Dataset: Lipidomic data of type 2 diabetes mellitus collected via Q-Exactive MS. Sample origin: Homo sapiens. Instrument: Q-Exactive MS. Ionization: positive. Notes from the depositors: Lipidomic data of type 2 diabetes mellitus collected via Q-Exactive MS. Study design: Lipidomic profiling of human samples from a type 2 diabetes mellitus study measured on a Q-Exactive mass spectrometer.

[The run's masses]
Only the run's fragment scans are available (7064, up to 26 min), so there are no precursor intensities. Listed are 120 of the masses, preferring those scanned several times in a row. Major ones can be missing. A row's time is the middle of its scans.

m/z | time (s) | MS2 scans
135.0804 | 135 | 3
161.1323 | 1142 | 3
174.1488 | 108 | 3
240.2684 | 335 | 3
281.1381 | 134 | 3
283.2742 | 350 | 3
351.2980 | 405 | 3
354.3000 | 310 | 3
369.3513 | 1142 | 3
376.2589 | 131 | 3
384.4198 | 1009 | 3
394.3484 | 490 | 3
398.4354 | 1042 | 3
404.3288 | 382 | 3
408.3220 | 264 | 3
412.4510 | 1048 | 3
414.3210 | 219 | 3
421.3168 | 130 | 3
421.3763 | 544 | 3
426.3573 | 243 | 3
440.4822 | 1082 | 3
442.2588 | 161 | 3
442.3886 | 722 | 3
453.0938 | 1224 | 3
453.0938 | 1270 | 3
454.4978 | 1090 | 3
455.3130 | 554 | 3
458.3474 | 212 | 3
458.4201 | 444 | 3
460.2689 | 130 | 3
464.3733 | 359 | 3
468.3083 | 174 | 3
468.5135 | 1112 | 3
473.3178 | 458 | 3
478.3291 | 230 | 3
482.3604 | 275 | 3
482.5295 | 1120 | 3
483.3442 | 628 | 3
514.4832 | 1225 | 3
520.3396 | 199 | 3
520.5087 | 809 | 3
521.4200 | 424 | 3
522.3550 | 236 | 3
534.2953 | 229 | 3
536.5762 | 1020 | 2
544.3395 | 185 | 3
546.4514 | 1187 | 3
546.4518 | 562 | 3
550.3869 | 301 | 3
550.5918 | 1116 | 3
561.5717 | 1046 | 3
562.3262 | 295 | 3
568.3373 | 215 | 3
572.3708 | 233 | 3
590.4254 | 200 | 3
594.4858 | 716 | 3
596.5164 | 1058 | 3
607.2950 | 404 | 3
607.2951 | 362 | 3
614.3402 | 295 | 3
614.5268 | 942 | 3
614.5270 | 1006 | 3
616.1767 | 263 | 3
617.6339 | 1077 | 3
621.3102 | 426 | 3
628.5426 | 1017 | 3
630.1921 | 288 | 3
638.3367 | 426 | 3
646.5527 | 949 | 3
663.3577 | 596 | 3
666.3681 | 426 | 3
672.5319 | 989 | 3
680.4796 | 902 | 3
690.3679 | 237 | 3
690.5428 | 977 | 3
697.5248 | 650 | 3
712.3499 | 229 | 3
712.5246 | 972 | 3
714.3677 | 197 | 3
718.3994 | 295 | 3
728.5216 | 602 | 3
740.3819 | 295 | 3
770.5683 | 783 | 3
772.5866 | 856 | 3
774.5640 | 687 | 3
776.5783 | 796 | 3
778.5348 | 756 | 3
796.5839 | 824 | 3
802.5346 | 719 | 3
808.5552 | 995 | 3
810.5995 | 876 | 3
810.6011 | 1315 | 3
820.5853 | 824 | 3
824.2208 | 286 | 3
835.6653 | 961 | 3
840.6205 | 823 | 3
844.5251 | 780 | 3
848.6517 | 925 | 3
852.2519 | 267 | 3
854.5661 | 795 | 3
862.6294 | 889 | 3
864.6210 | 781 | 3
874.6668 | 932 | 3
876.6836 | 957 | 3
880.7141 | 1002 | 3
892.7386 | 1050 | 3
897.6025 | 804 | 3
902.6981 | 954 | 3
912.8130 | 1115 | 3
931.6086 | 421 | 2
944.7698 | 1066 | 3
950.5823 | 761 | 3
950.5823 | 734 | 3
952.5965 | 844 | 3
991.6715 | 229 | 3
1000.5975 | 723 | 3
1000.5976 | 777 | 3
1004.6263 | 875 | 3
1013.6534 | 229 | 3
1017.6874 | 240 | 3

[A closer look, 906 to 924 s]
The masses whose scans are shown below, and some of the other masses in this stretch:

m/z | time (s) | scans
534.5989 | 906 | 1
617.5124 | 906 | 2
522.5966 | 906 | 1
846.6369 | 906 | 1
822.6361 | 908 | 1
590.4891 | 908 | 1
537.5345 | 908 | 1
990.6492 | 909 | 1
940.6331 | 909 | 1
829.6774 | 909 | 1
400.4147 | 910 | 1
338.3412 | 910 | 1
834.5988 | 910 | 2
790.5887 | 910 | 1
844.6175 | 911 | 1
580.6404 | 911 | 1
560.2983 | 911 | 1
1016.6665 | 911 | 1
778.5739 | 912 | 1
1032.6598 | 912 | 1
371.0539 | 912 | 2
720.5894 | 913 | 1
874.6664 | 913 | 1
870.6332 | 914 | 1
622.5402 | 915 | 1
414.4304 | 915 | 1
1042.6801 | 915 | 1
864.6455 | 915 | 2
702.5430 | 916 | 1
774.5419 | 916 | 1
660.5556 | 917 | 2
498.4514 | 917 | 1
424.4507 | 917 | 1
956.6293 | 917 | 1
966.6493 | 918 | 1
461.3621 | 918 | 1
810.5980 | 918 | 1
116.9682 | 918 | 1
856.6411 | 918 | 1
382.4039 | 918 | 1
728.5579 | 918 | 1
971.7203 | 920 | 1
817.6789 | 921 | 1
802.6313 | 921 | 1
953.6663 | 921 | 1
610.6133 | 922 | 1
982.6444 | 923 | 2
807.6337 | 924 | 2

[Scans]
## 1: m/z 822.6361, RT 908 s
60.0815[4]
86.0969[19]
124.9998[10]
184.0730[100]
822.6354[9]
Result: [M+H]+ of PC O-40:5, C48H88NO7P (rule-based lipid annotation). Sum composition; the individual chains are not resolved.
Peak formulas, by exact mass: m/z 86.0969 C5H12N+ | m/z 124.9998 C2H6O4P+ | m/z 184.0730 C5H15NO4P+ | m/z 822.6354 C48H89NO7P+ (precursor)

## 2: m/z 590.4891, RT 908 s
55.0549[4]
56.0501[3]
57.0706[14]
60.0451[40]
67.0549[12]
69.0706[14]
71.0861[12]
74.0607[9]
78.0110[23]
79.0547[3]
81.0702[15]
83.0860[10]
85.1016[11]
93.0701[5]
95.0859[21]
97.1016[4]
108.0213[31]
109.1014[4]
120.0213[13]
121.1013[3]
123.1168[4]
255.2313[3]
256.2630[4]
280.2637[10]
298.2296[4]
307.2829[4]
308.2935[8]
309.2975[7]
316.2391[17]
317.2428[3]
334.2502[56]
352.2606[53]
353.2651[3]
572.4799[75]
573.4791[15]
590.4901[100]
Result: Level 4: C35H63N3O4 | [M+H]+.
Peak formulas, by exact mass: m/z 55.0549 C4H7+ | m/z 57.0706 C4H9+ | m/z 60.0451 C2H6NO+ | m/z 67.0549 C5H7+ | m/z 69.0706 C5H9+ | m/z 71.0861 C5H11+ | m/z 74.0607 C3H8NO+ | m/z 81.0702 C6H9+ | m/z 83.0860 C6H11+ | m/z 85.1016 C6H13+ | m/z 93.0701 C7H9+ | m/z 95.0859 C7H11+ | m/z 97.1016 C7H13+ | m/z 108.0213 C6H4O2+• | m/z 109.1014 C8H13+ | m/z 120.0213 C7H4O2+• | m/z 123.1168 C9H15+ | m/z 280.2637 C18H34NO+ | m/z 316.2391 C19H30N3O+ | m/z 334.2502 C19H32N3O2+ | m/z 352.2606 C19H34N3O3+ | m/z 572.4799 C35H62N3O3+ loss of H2O | m/z 590.4901 C35H64N3O4+ (precursor)

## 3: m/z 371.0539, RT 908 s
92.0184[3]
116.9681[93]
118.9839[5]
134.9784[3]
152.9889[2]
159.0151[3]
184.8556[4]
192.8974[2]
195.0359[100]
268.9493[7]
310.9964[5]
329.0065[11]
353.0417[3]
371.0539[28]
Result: Likely metal adduct ion. Confidence 0.78.

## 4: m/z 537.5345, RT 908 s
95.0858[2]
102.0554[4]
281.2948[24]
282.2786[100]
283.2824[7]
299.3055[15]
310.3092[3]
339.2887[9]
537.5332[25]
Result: Ion formula C34H69N2O2+; adduct and structure open.

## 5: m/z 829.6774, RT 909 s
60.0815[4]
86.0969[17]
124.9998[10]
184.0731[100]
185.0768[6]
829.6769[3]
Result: Ion formula probably C47H94N2O7P+. Confidence 0.64.
Peak formulas, by exact mass: m/z 86.0969 C5H12N+ | m/z 124.9998 C2H6O4P+ | m/z 184.0731 C5H15NO4P+ | m/z 829.6769 C47H94N2O7P+ (precursor)

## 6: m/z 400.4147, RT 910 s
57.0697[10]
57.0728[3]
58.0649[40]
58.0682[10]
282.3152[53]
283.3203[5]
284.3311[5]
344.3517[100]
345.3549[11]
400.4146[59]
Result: C25H54NO2+; most likely C25H54NO2 as [M]+. No structure assigned.

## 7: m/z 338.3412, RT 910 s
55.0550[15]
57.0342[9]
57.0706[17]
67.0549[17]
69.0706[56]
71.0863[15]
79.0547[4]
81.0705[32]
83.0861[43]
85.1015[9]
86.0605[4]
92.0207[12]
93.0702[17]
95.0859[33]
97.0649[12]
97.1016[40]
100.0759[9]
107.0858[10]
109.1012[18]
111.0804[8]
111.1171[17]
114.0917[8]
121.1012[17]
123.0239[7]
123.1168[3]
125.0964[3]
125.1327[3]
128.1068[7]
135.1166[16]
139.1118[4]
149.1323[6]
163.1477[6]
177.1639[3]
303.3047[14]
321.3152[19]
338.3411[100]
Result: C22H44NO+; most likely C22H43NO as [M+H]+. No structure assigned. Confidence 0.93. Class: Fatty Acyls.
Peak formulas, by exact mass: m/z 55.0550 C4H7+ | m/z 57.0342 C3H5O+ | m/z 57.0706 C4H9+ | m/z 67.0549 C5H7+ | m/z 69.0706 C5H9+ | m/z 71.0863 C5H11+ | m/z 79.0547 C6H7+ | m/z 81.0705 C6H9+ | m/z 83.0861 C6H11+ | m/z 85.1015 C6H13+ | m/z 86.0605 C4H8NO+ | m/z 93.0702 C7H9+ | m/z 95.0859 C7H11+ | m/z 97.0649 C6H9O+ | m/z 97.1016 C7H13+ | m/z 100.0759 C5H10NO+ | m/z 107.0858 C8H11+ | m/z 109.1012 C8H13+ | m/z 111.0804 C7H11O+ | m/z 111.1171 C8H15+ | m/z 114.0917 C6H12NO+ | m/z 121.1012 C9H13+ | m/z 123.1168 C9H15+ | m/z 125.0964 C8H13O+ | m/z 125.1327 C9H17+ | m/z 128.1068 C7H14NO+ | m/z 135.1166 C10H15+ | m/z 139.1118 C9H15O+ loss of C13H29N | m/z 149.1323 C11H17+ | m/z 163.1477 C12H19+ | m/z 177.1639 C13H21+ | m/z 303.3047 C22H39+ loss of H2O + NH3 | m/z 321.3152 C22H41O+ loss of NH3 | m/z 338.3411 C22H44NO+ (precursor)

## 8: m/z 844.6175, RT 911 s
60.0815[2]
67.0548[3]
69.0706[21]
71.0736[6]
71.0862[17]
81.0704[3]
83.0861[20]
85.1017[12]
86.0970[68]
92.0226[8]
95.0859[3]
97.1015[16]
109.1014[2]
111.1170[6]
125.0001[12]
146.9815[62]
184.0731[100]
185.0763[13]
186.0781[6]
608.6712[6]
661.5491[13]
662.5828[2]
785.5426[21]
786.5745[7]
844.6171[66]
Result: Elutes with scan 1, and the two masses fit one molecule, C48H88NO7P, as [M+H]+ there and [M+Na]+ here. Going by this scan only: Fragments with one fitting formula: 111.1170 C8H15+, 97.1015 C7H13+, 86.0970 C5H12N+, 85.1017 C6H13+, 83.0861 C6H11+, 71.0862 C5H11+, 69.0706 C5H9+. No formula scored well. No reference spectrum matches.

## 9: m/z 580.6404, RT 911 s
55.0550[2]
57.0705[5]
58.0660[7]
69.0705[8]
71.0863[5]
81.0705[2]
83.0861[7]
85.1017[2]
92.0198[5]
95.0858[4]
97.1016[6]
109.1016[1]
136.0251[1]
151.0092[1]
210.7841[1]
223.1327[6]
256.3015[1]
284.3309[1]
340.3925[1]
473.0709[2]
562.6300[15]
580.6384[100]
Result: C39H82NO+; most likely C39H81NO as [M+H]+. No structure assigned. Confidence 0.72.
Peak formulas, by exact mass: m/z 55.0550 C4H7+ | m/z 57.0705 C4H9+ | m/z 58.0660 C3H8N+ | m/z 69.0705 C5H9+ | m/z 71.0863 C5H11+ | m/z 81.0705 C6H9+ | m/z 83.0861 C6H11+ | m/z 85.1017 C6H13+ | m/z 95.0858 C7H11+ | m/z 97.1016 C7H13+ | m/z 109.1016 C8H13+ | m/z 256.3015 C17H38N+ | m/z 562.6300 C39H80N+ loss of H2O | m/z 580.6384 C39H82NO+ (precursor)

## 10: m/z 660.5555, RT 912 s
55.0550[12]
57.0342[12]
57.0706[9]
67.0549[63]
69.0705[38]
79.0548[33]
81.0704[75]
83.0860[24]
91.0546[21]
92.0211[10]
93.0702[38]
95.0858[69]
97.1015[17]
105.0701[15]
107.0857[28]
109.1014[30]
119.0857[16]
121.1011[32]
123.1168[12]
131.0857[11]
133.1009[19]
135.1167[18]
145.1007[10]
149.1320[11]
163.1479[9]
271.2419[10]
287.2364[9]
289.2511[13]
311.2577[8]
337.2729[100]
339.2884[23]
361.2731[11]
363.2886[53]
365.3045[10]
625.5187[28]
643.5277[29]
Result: The fragments point to diacylglycerol: DG 18:2_20:3, C41H70O5, [M+NH4]+. Double-bond positions are not determined.
Peak formulas, by exact mass: m/z 55.0550 C4H7+ | m/z 57.0342 C3H5O+ | m/z 57.0706 C4H9+ | m/z 67.0549 C5H7+ | m/z 69.0705 C5H9+ | m/z 79.0548 C6H7+ | m/z 81.0704 C6H9+ | m/z 83.0860 C6H11+ | m/z 91.0546 C7H7+ | m/z 93.0702 C7H9+ | m/z 95.0858 C7H11+ | m/z 97.1015 C7H13+ | m/z 105.0701 C8H9+ | m/z 107.0857 C8H11+ | m/z 109.1014 C8H13+ | m/z 119.0857 C9H11+ | m/z 121.1011 C9H13+ | m/z 123.1168 C9H15+ | m/z 131.0857 C10H11+ | m/z 133.1009 C10H13+ | m/z 135.1167 C10H15+ | m/z 145.1007 C11H13+ | m/z 149.1320 C11H17+ | m/z 163.1479 C12H19+ | m/z 271.2419 C20H31+ | m/z 625.5187 C41H69O4+ loss of H2O + NH3

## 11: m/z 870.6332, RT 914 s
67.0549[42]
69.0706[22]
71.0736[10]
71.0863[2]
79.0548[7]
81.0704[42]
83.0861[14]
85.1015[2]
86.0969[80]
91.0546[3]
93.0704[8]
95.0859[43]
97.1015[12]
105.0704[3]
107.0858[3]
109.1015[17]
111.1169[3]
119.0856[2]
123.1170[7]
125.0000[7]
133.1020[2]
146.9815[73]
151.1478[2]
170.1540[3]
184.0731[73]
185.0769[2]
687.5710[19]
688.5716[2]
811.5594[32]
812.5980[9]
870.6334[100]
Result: Ion formula probably C50H90NNaO7P+. This ion alone may not settle the call. Confidence 0.85.
Peak formulas, by exact mass: m/z 67.0549 C5H7+ | m/z 69.0706 C5H9+ | m/z 79.0548 C6H7+ | m/z 81.0704 C6H9+ | m/z 83.0861 C6H11+ | m/z 86.0969 C5H12N+ | m/z 93.0704 C7H9+ | m/z 95.0859 C7H11+ | m/z 97.1015 C7H13+ | m/z 109.1015 C8H13+ | m/z 123.1170 C9H15+ | m/z 146.9815 C2H5NaO4P+ | m/z 870.6334 C50H90NNaO7P+ (precursor)

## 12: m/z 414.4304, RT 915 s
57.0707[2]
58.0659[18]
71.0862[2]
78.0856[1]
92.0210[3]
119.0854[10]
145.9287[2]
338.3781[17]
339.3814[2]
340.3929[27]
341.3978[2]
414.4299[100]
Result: C26H56NO2+; most likely C26H56NO2 as [M]+. No structure assigned.

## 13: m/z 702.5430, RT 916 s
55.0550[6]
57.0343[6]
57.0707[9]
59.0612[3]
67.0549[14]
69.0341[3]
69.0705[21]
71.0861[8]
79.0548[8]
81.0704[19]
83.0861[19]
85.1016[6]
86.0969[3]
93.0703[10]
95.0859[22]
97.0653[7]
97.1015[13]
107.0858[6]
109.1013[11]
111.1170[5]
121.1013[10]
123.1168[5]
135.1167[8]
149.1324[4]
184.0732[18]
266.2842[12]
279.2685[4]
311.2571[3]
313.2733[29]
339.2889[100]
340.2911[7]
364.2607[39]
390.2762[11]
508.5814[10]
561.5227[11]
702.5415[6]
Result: Ion formula C39H77NO7P+; adduct and structure open. Confidence 1.00.
Peak formulas, by exact mass: m/z 55.0550 C4H7+ | m/z 57.0343 C3H5O+ | m/z 57.0707 C4H9+ | m/z 67.0549 C5H7+ | m/z 69.0705 C5H9+ | m/z 71.0861 C5H11+ | m/z 79.0548 C6H7+ | m/z 81.0704 C6H9+ | m/z 83.0861 C6H11+ | m/z 85.1016 C6H13+ | m/z 93.0703 C7H9+ | m/z 95.0859 C7H11+ | m/z 97.0653 C6H9O+ | m/z 97.1015 C7H13+ | m/z 107.0858 C8H11+ | m/z 109.1013 C8H13+ | m/z 111.1170 C8H15+ | m/z 121.1013 C9H13+ | m/z 123.1168 C9H15+ | m/z 135.1167 C10H15+ | m/z 184.0732 C5H15NO4P+ | m/z 266.2842 C18H36N+ | m/z 279.2685 C19H35O+ | m/z 364.2607 C22H36O4+• | m/z 508.5814 C35H74N+ loss of C4H3O7P | m/z 702.5415 C39H77NO7P+ (precursor)

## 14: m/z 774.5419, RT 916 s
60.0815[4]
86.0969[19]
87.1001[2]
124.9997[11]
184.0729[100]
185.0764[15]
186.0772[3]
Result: Ion formula probably C43H78NNaO7P+. This ion alone may not settle the call. Confidence 0.73.
Peak formulas, by exact mass: m/z 86.0969 C5H12N+

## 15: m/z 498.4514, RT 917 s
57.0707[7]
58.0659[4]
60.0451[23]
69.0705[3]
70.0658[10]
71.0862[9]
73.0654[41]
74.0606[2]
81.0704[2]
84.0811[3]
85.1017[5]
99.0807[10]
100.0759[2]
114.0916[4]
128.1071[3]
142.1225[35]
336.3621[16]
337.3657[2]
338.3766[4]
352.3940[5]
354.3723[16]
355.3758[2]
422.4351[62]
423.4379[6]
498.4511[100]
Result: Ion formula C30H60NO4+; adduct and structure open. Confidence 0.92.
Peak formulas, by exact mass: m/z 57.0707 C4H9+ | m/z 58.0659 C3H8N+ | m/z 60.0451 C2H6NO+ | m/z 69.0705 C5H9+ | m/z 70.0658 C4H8N+ | m/z 71.0862 C5H11+ | m/z 73.0654 C4H9O+ | m/z 84.0811 C5H10N+ | m/z 85.1017 C6H13+ | m/z 99.0807 C6H11O+ | m/z 114.0916 C6H12NO+ | m/z 128.1071 C7H14NO+ | m/z 142.1225 C8H16NO+ | m/z 352.3940 C24H50N+ loss of C6H10O4 | m/z 498.4511 C30H60NO4+ (precursor)

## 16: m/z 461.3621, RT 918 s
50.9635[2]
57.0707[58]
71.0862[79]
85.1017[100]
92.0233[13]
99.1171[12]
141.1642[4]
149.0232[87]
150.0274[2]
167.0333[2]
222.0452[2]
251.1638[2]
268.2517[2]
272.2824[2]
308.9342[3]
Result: Tentatively CC(C)CCCCCCCCOC(=O)c1ccccc1C(=O)OCCCCCCCC(C)C or a related isomer (C29H48O4, [M+H]+). Confidence 0.51. Class: Benzene and substituted derivatives.
Peak formulas, by exact mass: m/z 57.0707 C4H9+ | m/z 71.0862 C5H11+ | m/z 85.1017 C6H13+ | m/z 99.1171 C7H15+ | m/z 149.0232 C8H5O3+
Structure candidates for C29H48O4 [M+H]+, most likely first: 16% CC(C)CCCCCCCCOC(=O)c1ccccc1C(=O)OCCCCCCCC(C)C | 8% 1-O-decyl 2-O-undecyl benzene-1,2-dicarboxylate, CCCCCCCCCCCOC(=O)c1ccccc1C(=O)OCCCCCCCCCC | 5% CC(C)CCCCCCCCCCOC(=O)c1ccccc1C(=O)OCCCCCC(C)C | 4% 1-O-decyl 2-O-(9-methyldecyl) benzene-1,2-dicarboxylate, CCCCCCCCCCOC(=O)c1ccccc1C(=O)OCCCCCCCCC(C)C | 3% 2-O-(8-methylnonyl) 1-O-undecyl benzene-1,2-dicarboxylate, CCCCCCCCCCCOC(=O)c1ccccc1C(=O)OCCCCCCCC(C)C | 64% none of these

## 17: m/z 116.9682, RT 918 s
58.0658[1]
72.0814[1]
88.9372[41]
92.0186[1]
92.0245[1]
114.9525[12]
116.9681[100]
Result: Likely inorganic or metal-containing ion. Confidence 0.80.

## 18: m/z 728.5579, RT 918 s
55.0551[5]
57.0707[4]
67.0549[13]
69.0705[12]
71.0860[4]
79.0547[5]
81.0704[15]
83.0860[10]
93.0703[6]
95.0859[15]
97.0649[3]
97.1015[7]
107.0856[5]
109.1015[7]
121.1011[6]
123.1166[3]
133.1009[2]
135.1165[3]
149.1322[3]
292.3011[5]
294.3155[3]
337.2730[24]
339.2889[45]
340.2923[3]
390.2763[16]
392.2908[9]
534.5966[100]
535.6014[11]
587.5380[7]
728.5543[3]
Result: Ion formula C41H79NO7P+; adduct and structure open.

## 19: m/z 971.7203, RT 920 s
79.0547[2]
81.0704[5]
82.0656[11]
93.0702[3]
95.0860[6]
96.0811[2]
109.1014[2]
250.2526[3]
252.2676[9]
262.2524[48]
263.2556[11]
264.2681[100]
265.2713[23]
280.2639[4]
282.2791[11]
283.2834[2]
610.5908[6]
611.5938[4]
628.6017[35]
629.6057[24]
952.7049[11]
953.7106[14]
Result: Ion formula C54H100NO13+; adduct and structure open. What was isolated is the M+1 isotope of that ion.

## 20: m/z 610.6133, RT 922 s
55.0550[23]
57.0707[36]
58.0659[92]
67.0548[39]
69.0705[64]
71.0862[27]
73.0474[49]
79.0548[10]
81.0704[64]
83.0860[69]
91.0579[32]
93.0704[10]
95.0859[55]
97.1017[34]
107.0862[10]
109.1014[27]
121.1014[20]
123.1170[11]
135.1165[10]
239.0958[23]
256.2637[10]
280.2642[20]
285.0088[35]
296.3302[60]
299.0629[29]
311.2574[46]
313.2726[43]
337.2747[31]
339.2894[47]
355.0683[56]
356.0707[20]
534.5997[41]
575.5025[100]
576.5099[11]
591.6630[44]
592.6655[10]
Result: Fragments with one fitting formula: 123.1170 C9H15+, 121.1014 C9H13+, 109.1014 C8H13+, 107.0862 C8H11+, 97.1017 C7H13+, 95.0859 C7H11+, 93.0704 C7H9+, 83.0860 C6H11+, 81.0704 C6H9+, 79.0548 C6H7+, 71.0862 C5H11+, 69.0705 C5H9+, 67.0548 C5H7+. No formula scored well. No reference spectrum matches.

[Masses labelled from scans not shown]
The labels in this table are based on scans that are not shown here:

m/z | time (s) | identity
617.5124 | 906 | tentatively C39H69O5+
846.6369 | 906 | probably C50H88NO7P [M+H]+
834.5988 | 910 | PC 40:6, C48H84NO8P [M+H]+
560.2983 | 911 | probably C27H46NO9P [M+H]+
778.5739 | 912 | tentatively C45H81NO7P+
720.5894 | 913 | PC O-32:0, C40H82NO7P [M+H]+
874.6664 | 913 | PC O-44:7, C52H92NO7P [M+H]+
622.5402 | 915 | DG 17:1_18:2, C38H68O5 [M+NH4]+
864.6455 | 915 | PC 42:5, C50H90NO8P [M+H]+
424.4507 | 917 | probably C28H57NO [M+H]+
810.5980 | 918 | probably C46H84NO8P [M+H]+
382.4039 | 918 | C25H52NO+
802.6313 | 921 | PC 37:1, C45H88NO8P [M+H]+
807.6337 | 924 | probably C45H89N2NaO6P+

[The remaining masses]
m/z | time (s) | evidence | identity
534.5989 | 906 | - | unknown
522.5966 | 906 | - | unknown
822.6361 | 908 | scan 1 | PC O-40:5, C48H88NO7P [M+H]+
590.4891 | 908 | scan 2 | probably C35H63N3O4 [M+H]+
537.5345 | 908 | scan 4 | probably C34H69N2O2+
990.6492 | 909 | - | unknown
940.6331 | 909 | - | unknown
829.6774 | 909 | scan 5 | tentatively C47H94N2O7P+
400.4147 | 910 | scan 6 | probably C25H54NO2 [M]+
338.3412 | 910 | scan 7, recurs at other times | probably C22H43NO [M+H]+ (perhaps background, or a peak's tail)
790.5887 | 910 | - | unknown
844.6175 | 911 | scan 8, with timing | probably [M+Na]+ of the molecule that gives 822.6361 (PC O-40:5)
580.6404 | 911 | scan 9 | probably C39H81NO [M+H]+
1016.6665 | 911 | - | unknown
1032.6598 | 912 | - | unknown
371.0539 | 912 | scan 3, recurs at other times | probably a metal adduct ion (perhaps background, or a peak's tail)
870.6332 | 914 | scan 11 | tentatively C50H90NNaO7P+
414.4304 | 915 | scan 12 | probably C26H56NO2 [M]+
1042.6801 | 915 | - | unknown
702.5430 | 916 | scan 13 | C39H77NO7P+
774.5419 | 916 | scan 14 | tentatively C43H78NNaO7P+
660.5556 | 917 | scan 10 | DG 18:2_20:3, C41H70O5 [M+NH4]+
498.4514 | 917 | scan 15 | C30H60NO4+
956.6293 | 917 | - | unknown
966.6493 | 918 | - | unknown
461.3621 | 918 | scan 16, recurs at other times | tentatively CC(C)CCCCCCCCOC(=O)c1ccccc1C(=O)OCCCCCCCC(C)C or an isomer, C29H48O4 [M+H]+, usually a lab contaminant (perhaps background, or a peak's tail)
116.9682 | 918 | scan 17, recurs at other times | probably an inorganic or metal-containing ion (perhaps background, or a peak's tail)
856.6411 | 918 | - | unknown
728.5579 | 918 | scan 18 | probably C41H79NO7P+
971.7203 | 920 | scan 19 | perhaps an isotope peak of C54H100NO13+
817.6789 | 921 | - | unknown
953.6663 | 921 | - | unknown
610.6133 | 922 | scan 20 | unknown
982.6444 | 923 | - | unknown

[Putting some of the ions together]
- At 908 s, 2 masses probably come from one molecule, PC O-40:5 (C48H88NO7P): 822.6361 [M+H]+ and 844.6175 [M+Na]+.